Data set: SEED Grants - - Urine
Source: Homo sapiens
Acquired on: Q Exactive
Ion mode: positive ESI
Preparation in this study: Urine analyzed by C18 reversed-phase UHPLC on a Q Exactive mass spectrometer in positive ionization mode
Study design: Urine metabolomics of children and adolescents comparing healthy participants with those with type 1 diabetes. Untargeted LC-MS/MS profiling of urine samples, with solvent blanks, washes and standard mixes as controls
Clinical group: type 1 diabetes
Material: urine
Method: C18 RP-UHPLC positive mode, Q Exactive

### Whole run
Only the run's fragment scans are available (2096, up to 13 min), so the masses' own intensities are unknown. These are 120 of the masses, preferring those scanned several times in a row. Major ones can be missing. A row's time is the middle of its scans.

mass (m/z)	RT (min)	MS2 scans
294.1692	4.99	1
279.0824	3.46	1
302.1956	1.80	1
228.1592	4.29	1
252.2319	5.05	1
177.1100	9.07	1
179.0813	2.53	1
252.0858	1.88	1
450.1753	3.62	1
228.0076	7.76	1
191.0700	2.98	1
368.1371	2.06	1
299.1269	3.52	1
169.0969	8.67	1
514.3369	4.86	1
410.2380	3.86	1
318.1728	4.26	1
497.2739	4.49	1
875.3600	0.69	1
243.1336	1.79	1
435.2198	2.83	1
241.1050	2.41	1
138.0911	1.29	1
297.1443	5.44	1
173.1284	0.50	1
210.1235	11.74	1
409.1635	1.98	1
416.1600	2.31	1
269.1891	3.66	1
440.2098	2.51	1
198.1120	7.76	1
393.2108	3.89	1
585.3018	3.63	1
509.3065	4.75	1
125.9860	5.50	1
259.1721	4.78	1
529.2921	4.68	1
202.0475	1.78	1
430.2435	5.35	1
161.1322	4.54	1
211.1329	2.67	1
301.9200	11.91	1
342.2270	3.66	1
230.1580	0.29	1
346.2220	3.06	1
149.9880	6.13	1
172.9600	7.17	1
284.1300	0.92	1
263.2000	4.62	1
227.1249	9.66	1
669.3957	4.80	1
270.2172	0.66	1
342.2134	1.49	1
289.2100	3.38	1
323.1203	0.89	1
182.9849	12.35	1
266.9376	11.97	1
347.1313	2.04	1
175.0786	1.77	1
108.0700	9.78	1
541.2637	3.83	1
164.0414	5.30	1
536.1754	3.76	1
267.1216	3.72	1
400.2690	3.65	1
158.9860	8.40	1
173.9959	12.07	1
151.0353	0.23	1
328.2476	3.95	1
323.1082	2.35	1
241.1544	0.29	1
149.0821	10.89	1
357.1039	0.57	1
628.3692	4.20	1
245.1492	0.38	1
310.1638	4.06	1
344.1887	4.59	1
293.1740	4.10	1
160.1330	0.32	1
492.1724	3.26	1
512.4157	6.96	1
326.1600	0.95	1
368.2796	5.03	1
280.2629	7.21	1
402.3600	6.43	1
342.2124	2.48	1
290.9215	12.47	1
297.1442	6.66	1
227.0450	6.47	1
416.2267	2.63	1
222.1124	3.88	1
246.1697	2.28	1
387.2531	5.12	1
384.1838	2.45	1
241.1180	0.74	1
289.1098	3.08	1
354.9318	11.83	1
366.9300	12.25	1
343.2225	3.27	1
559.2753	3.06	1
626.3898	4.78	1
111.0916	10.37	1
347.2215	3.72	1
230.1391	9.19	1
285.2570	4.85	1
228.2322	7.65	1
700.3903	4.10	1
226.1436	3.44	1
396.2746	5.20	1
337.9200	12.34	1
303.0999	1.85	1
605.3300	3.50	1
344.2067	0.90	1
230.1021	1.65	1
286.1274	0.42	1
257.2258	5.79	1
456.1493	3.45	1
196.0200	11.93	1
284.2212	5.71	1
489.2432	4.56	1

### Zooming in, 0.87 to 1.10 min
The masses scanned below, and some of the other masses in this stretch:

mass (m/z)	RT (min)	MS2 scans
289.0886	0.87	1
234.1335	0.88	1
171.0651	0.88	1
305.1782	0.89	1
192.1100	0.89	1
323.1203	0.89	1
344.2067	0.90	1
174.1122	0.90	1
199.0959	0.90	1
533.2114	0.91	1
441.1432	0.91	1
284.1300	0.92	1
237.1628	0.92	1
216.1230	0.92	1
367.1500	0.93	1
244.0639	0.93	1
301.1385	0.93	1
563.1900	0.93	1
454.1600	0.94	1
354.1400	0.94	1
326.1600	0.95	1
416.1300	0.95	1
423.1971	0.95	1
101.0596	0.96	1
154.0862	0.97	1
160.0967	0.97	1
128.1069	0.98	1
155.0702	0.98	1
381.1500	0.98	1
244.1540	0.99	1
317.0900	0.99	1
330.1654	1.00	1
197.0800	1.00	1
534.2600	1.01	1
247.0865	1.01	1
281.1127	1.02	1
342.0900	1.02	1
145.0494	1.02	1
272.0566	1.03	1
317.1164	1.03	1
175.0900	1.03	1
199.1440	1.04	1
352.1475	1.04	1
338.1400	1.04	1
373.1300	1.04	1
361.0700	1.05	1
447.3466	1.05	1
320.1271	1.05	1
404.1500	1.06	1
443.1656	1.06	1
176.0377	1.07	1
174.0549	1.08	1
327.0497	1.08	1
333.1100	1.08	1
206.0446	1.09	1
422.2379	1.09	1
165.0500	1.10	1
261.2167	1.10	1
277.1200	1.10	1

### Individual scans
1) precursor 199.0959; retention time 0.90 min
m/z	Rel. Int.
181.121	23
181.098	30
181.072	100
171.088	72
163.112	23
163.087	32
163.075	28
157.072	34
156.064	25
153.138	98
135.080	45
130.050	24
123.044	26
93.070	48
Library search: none. No formula scored well. Losses from the precursor: 2 H2O to 163.075, CH2O2 + H2O to 135.080. By mass alone: 135.080 C9H11O+, 130.050 C5H8NO3+, 123.044 C7H7O2+, 93.070 C7H9+.

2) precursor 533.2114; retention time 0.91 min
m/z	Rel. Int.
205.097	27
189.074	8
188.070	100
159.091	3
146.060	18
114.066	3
Tentative composition C26H33N2O10+. (p = 0.78).
Assigned peaks:
205.097: C11H13N2O2+
188.070: C11H10NO2+
146.060: C9H8NO+

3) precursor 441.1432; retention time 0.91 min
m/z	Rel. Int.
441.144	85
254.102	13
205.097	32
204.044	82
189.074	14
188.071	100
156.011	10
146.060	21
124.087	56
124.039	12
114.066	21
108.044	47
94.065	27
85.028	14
Likely Cc1cc(C)nc(NS(=O)(=O)c2ccc(NC3OC(CO)C(O)C(O)C3O)cc2)n1 (C18H24N4O7S, [M+H]+). (p = 0.75). Likely class: Benzene and substituted derivatives.
Candidates for C18H24N4O7S [M+H]+, with the chance of each:
Cc1cc(C)nc(NS(=O)(=O)c2ccc(NC3OC(CO)C(O)C(O)C3O)cc2)n1: 0.75
something else: 0.25
Assigned peaks:
441.144: C18H25N4O7S+ precursor
254.102: C12H16NO5+ (loss of C6H9N3O2S)
205.097: C11H13N2O2+
188.071: C11H10NO2+
156.011: C6H6NO2S+
146.060: C9H8NO+
124.087: C6H10N3+
124.039: C6H6NO2+
114.066: C4H8N3O+
108.044: C6H6NO+
94.065: C6H8N+
85.028: C4H5O2+

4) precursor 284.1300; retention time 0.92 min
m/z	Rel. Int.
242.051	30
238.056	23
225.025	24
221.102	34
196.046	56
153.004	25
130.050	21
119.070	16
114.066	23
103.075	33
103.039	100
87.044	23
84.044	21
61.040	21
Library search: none. No formula scored well. By mass alone: 130.050 C5H8NO3+, 119.070 C5H11O3+, 103.075 C5H11O2+, 103.039 C4H7O3+, 87.044 C4H7O2+, 84.044 C4H6NO+. Often a marker: 84.044 (glutamate or glutamine fragment); isomers are possible.

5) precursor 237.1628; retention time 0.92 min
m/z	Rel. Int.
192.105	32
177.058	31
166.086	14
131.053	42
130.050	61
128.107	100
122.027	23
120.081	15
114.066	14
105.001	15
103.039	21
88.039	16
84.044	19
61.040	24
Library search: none. No formula scored well. Losses from the precursor: C2H7N to 192.105.

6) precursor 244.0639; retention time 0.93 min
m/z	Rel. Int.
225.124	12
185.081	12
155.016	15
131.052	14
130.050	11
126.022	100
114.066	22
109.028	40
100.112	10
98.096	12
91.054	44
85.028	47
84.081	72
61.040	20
[M+H]+ of C10H13NO4S; best candidate, uncertain: phenylacetyltaurine, O=C(Cc1ccccc1)NCCS(=O)(=O)O. (p = 0.56).
Candidates for C10H13NO4S [M+H]+, with the chance of each:
phenylacetyltaurine, O=C(Cc1ccccc1)NCCS(=O)(=O)O: 0.56
something else: 0.44
Assigned peaks:
185.081: C9H13O4+ (loss of CHNS)
155.016: C7H7O2S+ (loss of C3H7NO2)
131.052: C6H11OS+ (loss of C4H3NO3)
130.050: C5H8NO3+ (loss of C5H6OS)
126.022: C2H8NO3S+ (loss of C8H6O)
109.028: C6H5O2+ (loss of C4H9NO2S)
98.096: C6H12N+ (loss of C4H2O4S)
91.054: C7H7+ (loss of C3H7NO4S)
85.028: C4H5O2+ (loss of C6H9NO2S)
84.081: C5H10N+ (loss of C5H4O4S)

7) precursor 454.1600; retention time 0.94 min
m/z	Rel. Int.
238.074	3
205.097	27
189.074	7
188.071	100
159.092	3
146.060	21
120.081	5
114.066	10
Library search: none. Candidate ion formulas, none certain: C23H24N3O7+, score 0.73. Top candidate: [M+H]+ of C23H23N3O7. Under C23H24N3O7+: assigned product ions: 205.097 C11H13N2O2+, 188.071 C11H10NO2+, 146.060 C9H8NO+, 120.081 C8H10N+, 114.066 C4H8N3O+.

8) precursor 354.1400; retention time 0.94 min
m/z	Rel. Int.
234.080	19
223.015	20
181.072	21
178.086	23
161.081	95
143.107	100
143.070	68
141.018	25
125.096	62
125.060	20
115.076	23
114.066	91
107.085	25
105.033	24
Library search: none. Candidate ion formulas, none certain: C14H20N5O6+, score 0.29. By mass alone: 161.081 C7H13O4+, 143.107 C8H15O2+, 143.070 C7H11O3+, 125.096 C8H13O+, 125.060 C7H9O2+, 115.076 C6H11O2+, 114.066 C4H8N3O+, 107.085 C8H11+.

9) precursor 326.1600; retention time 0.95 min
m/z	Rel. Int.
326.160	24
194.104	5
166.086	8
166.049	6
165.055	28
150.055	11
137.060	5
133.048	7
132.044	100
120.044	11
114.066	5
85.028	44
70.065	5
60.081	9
Ion C16H24NO6+, likely [M+H]+ of C16H23NO6; structure open. (p = 0.75).
Assigned peaks:
326.160: C16H24NO6+ precursor
166.086: C9H12NO2+ (loss of C7H12O4)
166.049: C8H8NO3+ (loss of C8H16O3)
165.055: C9H9O3+ (loss of C7H15NO3)
150.055: C8H8NO2+ (loss of C8H16O4)
137.060: C8H9O2+ (loss of C8H15NO4)
132.044: C8H6NO+ (loss of C8H18O5)
120.044: C7H6NO+
85.028: C4H5O2+
70.065: C4H8N+
60.081: C3H10N+

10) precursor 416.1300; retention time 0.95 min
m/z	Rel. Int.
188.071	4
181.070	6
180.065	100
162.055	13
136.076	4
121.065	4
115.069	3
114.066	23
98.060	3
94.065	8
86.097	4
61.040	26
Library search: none. Candidate ion formulas, none certain: C16H22N3O10+, score 0.66. Top candidate: [M+H]+ of C16H21N3O10. Under C16H22N3O10+: fragment formulas: 180.065 C9H10NO3+, 162.055 C9H8NO2+, 136.076 C8H10NO+, 114.066 C4H8N3O+, 94.065 C6H8N+.

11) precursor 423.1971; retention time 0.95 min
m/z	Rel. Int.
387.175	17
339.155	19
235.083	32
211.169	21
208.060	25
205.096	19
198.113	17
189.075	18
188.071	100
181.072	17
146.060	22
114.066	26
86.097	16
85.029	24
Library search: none. No formula scored well. Losses from the precursor: 2 H2O to 387.175. By mass alone: 114.066 C4H8N3O+, 86.097 C5H12N+, 85.029 C4H5O2+. Often a marker: 86.097 (leucine or isoleucine immonium); isomers are possible.

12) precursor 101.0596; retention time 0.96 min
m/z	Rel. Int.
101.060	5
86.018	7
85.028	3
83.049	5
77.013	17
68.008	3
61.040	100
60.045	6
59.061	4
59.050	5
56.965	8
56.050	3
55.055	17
Ion C5H9O2+, likely [M+H]+ of C5H8O2; structure open. Much of the strong signal is not assigned to this ion.

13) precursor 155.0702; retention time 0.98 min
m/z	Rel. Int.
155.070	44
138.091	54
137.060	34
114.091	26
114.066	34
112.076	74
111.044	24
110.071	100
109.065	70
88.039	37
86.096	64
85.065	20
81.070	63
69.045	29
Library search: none. No formula scored well. Losses from the precursor: H2O to 137.060, CH2O2 to 109.065, C2H2O3 to 81.070. By mass alone: 114.066 C4H8N3O+, 111.044 C6H7O2+, 110.071 C5H8N3+, 109.065 C7H9O+, 88.039 C3H6NO2+, 85.065 C5H9O+, 81.070 C6H9+. Often a marker: 110.071 (histidine immonium); isomers are possible.

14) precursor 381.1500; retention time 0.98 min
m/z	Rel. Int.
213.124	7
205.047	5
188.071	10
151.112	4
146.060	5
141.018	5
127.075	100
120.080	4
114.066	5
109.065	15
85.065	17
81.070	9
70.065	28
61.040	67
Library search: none. Candidate ion formulas, none certain: C14H25N2O10+, score 0.74. Top candidate: [M+H]+ of C14H24N2O10. Under C14H25N2O10+: assigned ions: 213.124 C10H17N2O3+, 188.071 C11H10NO2+, 146.060 C9H8NO+, 141.018 C6H5O4+, 127.075 C7H11O2+, 120.080 C8H10N+, 109.065 C7H9O+, 85.065 C5H9O+, 81.070 C6H9+, 70.065 C4H8N+.

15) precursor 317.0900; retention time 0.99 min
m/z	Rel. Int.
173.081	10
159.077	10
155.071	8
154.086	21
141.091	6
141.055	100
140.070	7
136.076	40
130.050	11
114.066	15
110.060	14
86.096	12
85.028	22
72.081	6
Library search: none. No formula scored well. By mass alone: 159.077 C6H11N2O3+, 155.071 C8H11O3+, 154.086 C8H12NO2+, 141.091 C8H13O2+, 141.055 C7H9O3+, 140.070 C7H10NO2+, 136.076 C8H10NO+, 130.050 C5H8NO3+, 114.066 C4H8N3O+, 110.060 C6H8NO+, 86.096 C5H12N+, 85.028 C4H5O2+, 72.081 C4H10N+. Often a marker: 136.076 (tyrosine immonium); isomers are possible.

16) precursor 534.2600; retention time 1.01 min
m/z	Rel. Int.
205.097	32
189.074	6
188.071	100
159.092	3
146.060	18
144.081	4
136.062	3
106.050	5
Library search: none. Candidate ion formulas, none certain: C30H36N3O6+, score 0.11.

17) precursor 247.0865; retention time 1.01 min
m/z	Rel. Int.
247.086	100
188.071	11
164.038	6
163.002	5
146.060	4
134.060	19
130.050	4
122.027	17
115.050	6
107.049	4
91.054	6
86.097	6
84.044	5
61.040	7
Tentative composition C16H11N2O+. This ion alone may not settle the call.

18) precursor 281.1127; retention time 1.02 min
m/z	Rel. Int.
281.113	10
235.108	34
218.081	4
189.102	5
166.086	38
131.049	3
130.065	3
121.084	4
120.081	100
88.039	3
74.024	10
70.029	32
[M+H]+ of C13H16N2O5; best candidate, uncertain: beta-aspartyl-phenylalanine, NC(CC(=O)NC(Cc1ccccc1)C(=O)O)C(=O)O. (p = 0.62).
Candidates for C13H16N2O5 [M+H]+, with the chance of each:
beta-aspartyl-phenylalanine, NC(CC(=O)NC(Cc1ccccc1)C(=O)O)C(=O)O: 0.62
Asp-Phe, NC(CC(=O)O)C(=O)NC(Cc1ccccc1)C(=O)O: 0.05
something else: 0.33
Assigned peaks:
281.113: C13H17N2O5+ precursor
235.108: C12H15N2O3+ (loss of CH2O2)
189.102: C11H13N2O+ (loss of C2H4O4)
166.086: C9H12NO2+ (loss of C4H5NO3)
120.081: C8H10N+ (loss of C5H7NO5)
74.024: C2H4NO2+
70.029: C3H4NO+

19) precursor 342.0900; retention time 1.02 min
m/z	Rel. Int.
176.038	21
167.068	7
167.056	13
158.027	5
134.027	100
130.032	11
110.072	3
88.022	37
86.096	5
Best formula C17H15N3O3S as [M+H]+; not identified further.
Assigned peaks:
176.038: C6H10NO3S+ (loss of C11H6N2)
158.027: C6H8NO2S+ (loss of C11H8N2O)
134.027: C4H8NO2S+
130.032: C5H8NOS+
88.022: C3H6NS+

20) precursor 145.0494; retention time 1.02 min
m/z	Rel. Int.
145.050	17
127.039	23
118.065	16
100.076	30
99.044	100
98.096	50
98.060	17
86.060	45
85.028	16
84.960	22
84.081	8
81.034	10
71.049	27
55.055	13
Ion formula C6H9O4+; adduct and structure open.

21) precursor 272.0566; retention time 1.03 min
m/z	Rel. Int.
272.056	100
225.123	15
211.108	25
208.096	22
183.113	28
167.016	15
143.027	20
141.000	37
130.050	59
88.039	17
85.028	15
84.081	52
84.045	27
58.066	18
Ion C9H15NNaO5S+, likely [M+Na]+ of C9H15NO5S; structure open. This scan alone may not settle the call. (p = 0.72).
Assigned peaks:
272.056: C9H15NNaO5S+ precursor
167.016: C8H7O2S+
141.000: C6H5O2S+
130.050: C5H8NO3+ (loss of C4H7NaO2S)
88.039: C3H6NO2+ (loss of C6H9NaO3S)
85.028: C4H5O2+ (loss of C5H10NNaO3S)
84.081: C5H10N+ (loss of C4H5NaO5S)
84.045: C4H6NO+ (loss of C5H9NaO4S)
58.066: C3H8N+

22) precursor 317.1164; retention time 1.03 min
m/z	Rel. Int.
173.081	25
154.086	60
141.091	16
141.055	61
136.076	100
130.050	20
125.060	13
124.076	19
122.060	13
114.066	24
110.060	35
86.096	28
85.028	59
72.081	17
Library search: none. Candidate ion formulas, none certain: C13H21N2O5S+, score 0.80. Top candidate: [M+H]+ of C13H20N2O5S. Under C13H21N2O5S+: fragments: 173.081 C8H13O4+, 154.086 C8H12NO2+, 141.091 C8H13O2+, 141.055 C7H9O3+, 136.076 C8H10NO+, 130.050 C5H8NO3+, 125.060 C7H9O2+, 124.076 C7H10NO+, 122.060 C7H8NO+, 110.060 C6H8NO+, 86.096 C5H12N+, 85.028 C4H5O2+, 72.081 C4H10N+.

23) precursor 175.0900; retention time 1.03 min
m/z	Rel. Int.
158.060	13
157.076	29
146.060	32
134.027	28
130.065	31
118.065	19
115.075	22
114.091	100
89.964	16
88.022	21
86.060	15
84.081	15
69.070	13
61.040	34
Tentative composition C7H15N2OS+.

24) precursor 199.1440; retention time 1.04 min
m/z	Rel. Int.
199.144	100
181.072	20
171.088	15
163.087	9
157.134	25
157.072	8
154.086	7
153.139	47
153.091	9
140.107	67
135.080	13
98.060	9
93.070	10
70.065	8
Ion C10H19N2O2+, likely [M+H]+ of C10H18N2O2; structure open. (p = 0.81).
Assigned peaks:
199.144: C10H19N2O2+ precursor
157.134: C8H17N2O+ (loss of C2H2O)
154.086: C8H12NO2+ (loss of C2H7N)
153.139: C9H17N2+ (loss of CH2O2)
153.091: C9H13O2+ (loss of CH6N2)
140.107: C8H14NO+ (loss of C2H5NO)
135.080: C9H11O+
98.060: C5H8NO+ (loss of C5H11NO)
93.070: C7H9+ (loss of C3H10N2O2)
70.065: C4H8N+ (loss of C6H11NO2)

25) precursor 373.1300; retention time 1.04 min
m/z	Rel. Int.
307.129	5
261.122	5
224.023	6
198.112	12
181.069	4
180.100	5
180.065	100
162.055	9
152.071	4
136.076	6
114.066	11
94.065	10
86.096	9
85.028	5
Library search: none. No formula scored well. By mass alone: 136.076 C8H10NO+, 114.066 C4H8N3O+, 94.065 C6H8N+, 86.096 C5H12N+.

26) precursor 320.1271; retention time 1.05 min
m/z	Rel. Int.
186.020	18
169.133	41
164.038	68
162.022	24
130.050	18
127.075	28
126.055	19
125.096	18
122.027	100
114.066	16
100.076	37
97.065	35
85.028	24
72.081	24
Tentative composition C12H22N3O5S+. (p = 0.63).
Assigned peaks:
169.133: C9H17N2O+ (loss of C3H5NO4S)
164.038: C5H10NO3S+ (loss of C7H12N2O2)
162.022: C5H8NO3S+ (loss of C7H14N2O2)
130.050: C5H8NO3+ (loss of C7H14N2O2S)
127.075: C7H11O2+ (loss of C5H11N3O3S)
126.055: C6H8NO2+ (loss of C6H14N2O3S)
125.096: C8H13O+ (loss of C4H9N3O4S)
122.027: C3H8NO2S+ (loss of C9H14N2O3)
114.066: C4H8N3O+
100.076: C5H10NO+
97.065: C6H9O+
85.028: C4H5O2+
72.081: C4H10N+

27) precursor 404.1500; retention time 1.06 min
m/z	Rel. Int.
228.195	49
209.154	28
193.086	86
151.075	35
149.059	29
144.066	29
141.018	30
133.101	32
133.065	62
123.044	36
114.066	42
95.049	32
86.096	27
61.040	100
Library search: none. No formula scored well. By mass alone: 144.066 C6H10NO3+, 133.101 C10H13+, 123.044 C7H7O2+, 114.066 C4H8N3O+, 95.049 C6H7O+, 86.096 C5H12N+. Often a marker: 86.096 (leucine or isoleucine immonium); isomers are possible.

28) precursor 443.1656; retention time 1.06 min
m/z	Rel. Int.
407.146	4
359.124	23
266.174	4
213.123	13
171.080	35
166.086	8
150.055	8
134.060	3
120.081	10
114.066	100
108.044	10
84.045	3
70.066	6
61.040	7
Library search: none. No formula scored well. By mass alone: 120.081 C8H10N+, 114.066 C4H8N3O+, 108.044 C6H6NO+, 70.066 C4H8N+.

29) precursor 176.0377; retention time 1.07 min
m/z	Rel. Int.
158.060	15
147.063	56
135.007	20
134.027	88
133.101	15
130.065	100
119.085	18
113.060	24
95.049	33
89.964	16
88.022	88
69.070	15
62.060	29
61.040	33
Tentative composition C6H10NO3S+. This spectrum alone may not be enough to confirm it.

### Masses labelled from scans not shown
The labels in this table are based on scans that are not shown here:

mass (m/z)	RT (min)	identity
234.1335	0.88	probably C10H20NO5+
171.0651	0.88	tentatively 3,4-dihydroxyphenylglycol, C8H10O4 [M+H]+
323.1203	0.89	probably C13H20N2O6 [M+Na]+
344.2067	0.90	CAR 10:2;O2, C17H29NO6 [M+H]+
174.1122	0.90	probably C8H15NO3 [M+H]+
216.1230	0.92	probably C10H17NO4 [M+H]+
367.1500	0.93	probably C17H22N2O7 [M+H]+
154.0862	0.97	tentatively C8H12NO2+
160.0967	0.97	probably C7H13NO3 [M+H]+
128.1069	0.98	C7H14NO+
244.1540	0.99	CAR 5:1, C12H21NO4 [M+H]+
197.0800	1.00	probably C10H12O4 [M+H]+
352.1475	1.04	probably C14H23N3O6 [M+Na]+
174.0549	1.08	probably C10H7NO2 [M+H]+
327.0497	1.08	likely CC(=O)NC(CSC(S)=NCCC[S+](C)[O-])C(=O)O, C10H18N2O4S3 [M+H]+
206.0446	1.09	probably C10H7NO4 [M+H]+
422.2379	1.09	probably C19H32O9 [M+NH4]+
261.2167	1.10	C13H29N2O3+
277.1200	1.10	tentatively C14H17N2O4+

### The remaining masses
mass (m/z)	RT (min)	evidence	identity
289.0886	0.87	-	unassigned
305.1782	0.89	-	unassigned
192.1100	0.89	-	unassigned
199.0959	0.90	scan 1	unassigned
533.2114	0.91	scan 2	tentatively C26H33N2O10+
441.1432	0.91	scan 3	likely Cc1cc(C)nc(NS(=O)(=O)c2ccc(NC3OC(CO)C(O)C(O)C3O)cc2)n1, C18H24N4O7S [M+H]+
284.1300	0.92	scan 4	unassigned
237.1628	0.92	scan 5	unassigned
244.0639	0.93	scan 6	tentatively phenylacetyltaurine, C10H13NO4S [M+H]+
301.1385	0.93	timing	probably [M+H]+ of the molecule that gives 323.1203 (C13H20N2O6)
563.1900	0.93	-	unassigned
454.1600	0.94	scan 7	unassigned
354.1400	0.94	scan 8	unassigned
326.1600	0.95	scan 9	probably C16H23NO6 [M+H]+
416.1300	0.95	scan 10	unassigned
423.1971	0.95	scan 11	unassigned
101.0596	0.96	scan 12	probably C5H8O2 [M+H]+ (the spectrum may be mixed)
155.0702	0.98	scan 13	unassigned
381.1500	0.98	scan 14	unassigned
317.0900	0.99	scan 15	unassigned
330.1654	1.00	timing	probably [M+H]+ of the molecule that gives 352.1475 (C14H23N3O6)
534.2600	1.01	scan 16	unassigned
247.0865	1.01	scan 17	tentatively C16H11N2O+
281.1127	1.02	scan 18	tentatively beta-aspartyl-phenylalanine, C13H16N2O5 [M+H]+
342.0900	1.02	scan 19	probably C17H15N3O3S [M+H]+
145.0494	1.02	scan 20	probably C6H9O4+
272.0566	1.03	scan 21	probably C9H15NO5S [M+Na]+
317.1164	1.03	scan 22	unassigned
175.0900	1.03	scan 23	tentatively C7H15N2OS+
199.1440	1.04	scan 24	probably C10H18N2O2 [M+H]+
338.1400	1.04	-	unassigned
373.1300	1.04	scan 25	unassigned
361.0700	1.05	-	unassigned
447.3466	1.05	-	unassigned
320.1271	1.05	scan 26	tentatively C12H22N3O5S+
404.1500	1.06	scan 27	unassigned
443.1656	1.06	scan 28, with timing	probably [M+K]+ of the molecule that gives 422.2379 (C19H32O9)
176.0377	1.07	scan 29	tentatively C6H10NO3S+
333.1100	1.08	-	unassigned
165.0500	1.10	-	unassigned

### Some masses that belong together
- At 0.89 min, 2 masses probably come from one molecule, C13H20N2O6: 323.1203 [M+Na]+ and 301.1385 [M+H]+.
- At 1.04 min, 2 masses probably come from one molecule, C14H23N3O6: 352.1475 [M+Na]+ and 330.1654 [M+H]+.
- At 1.09 min, 2 masses probably come from one molecule, C19H32O9: 422.2379 [M+NH4]+ and 443.1656 [M+K]+.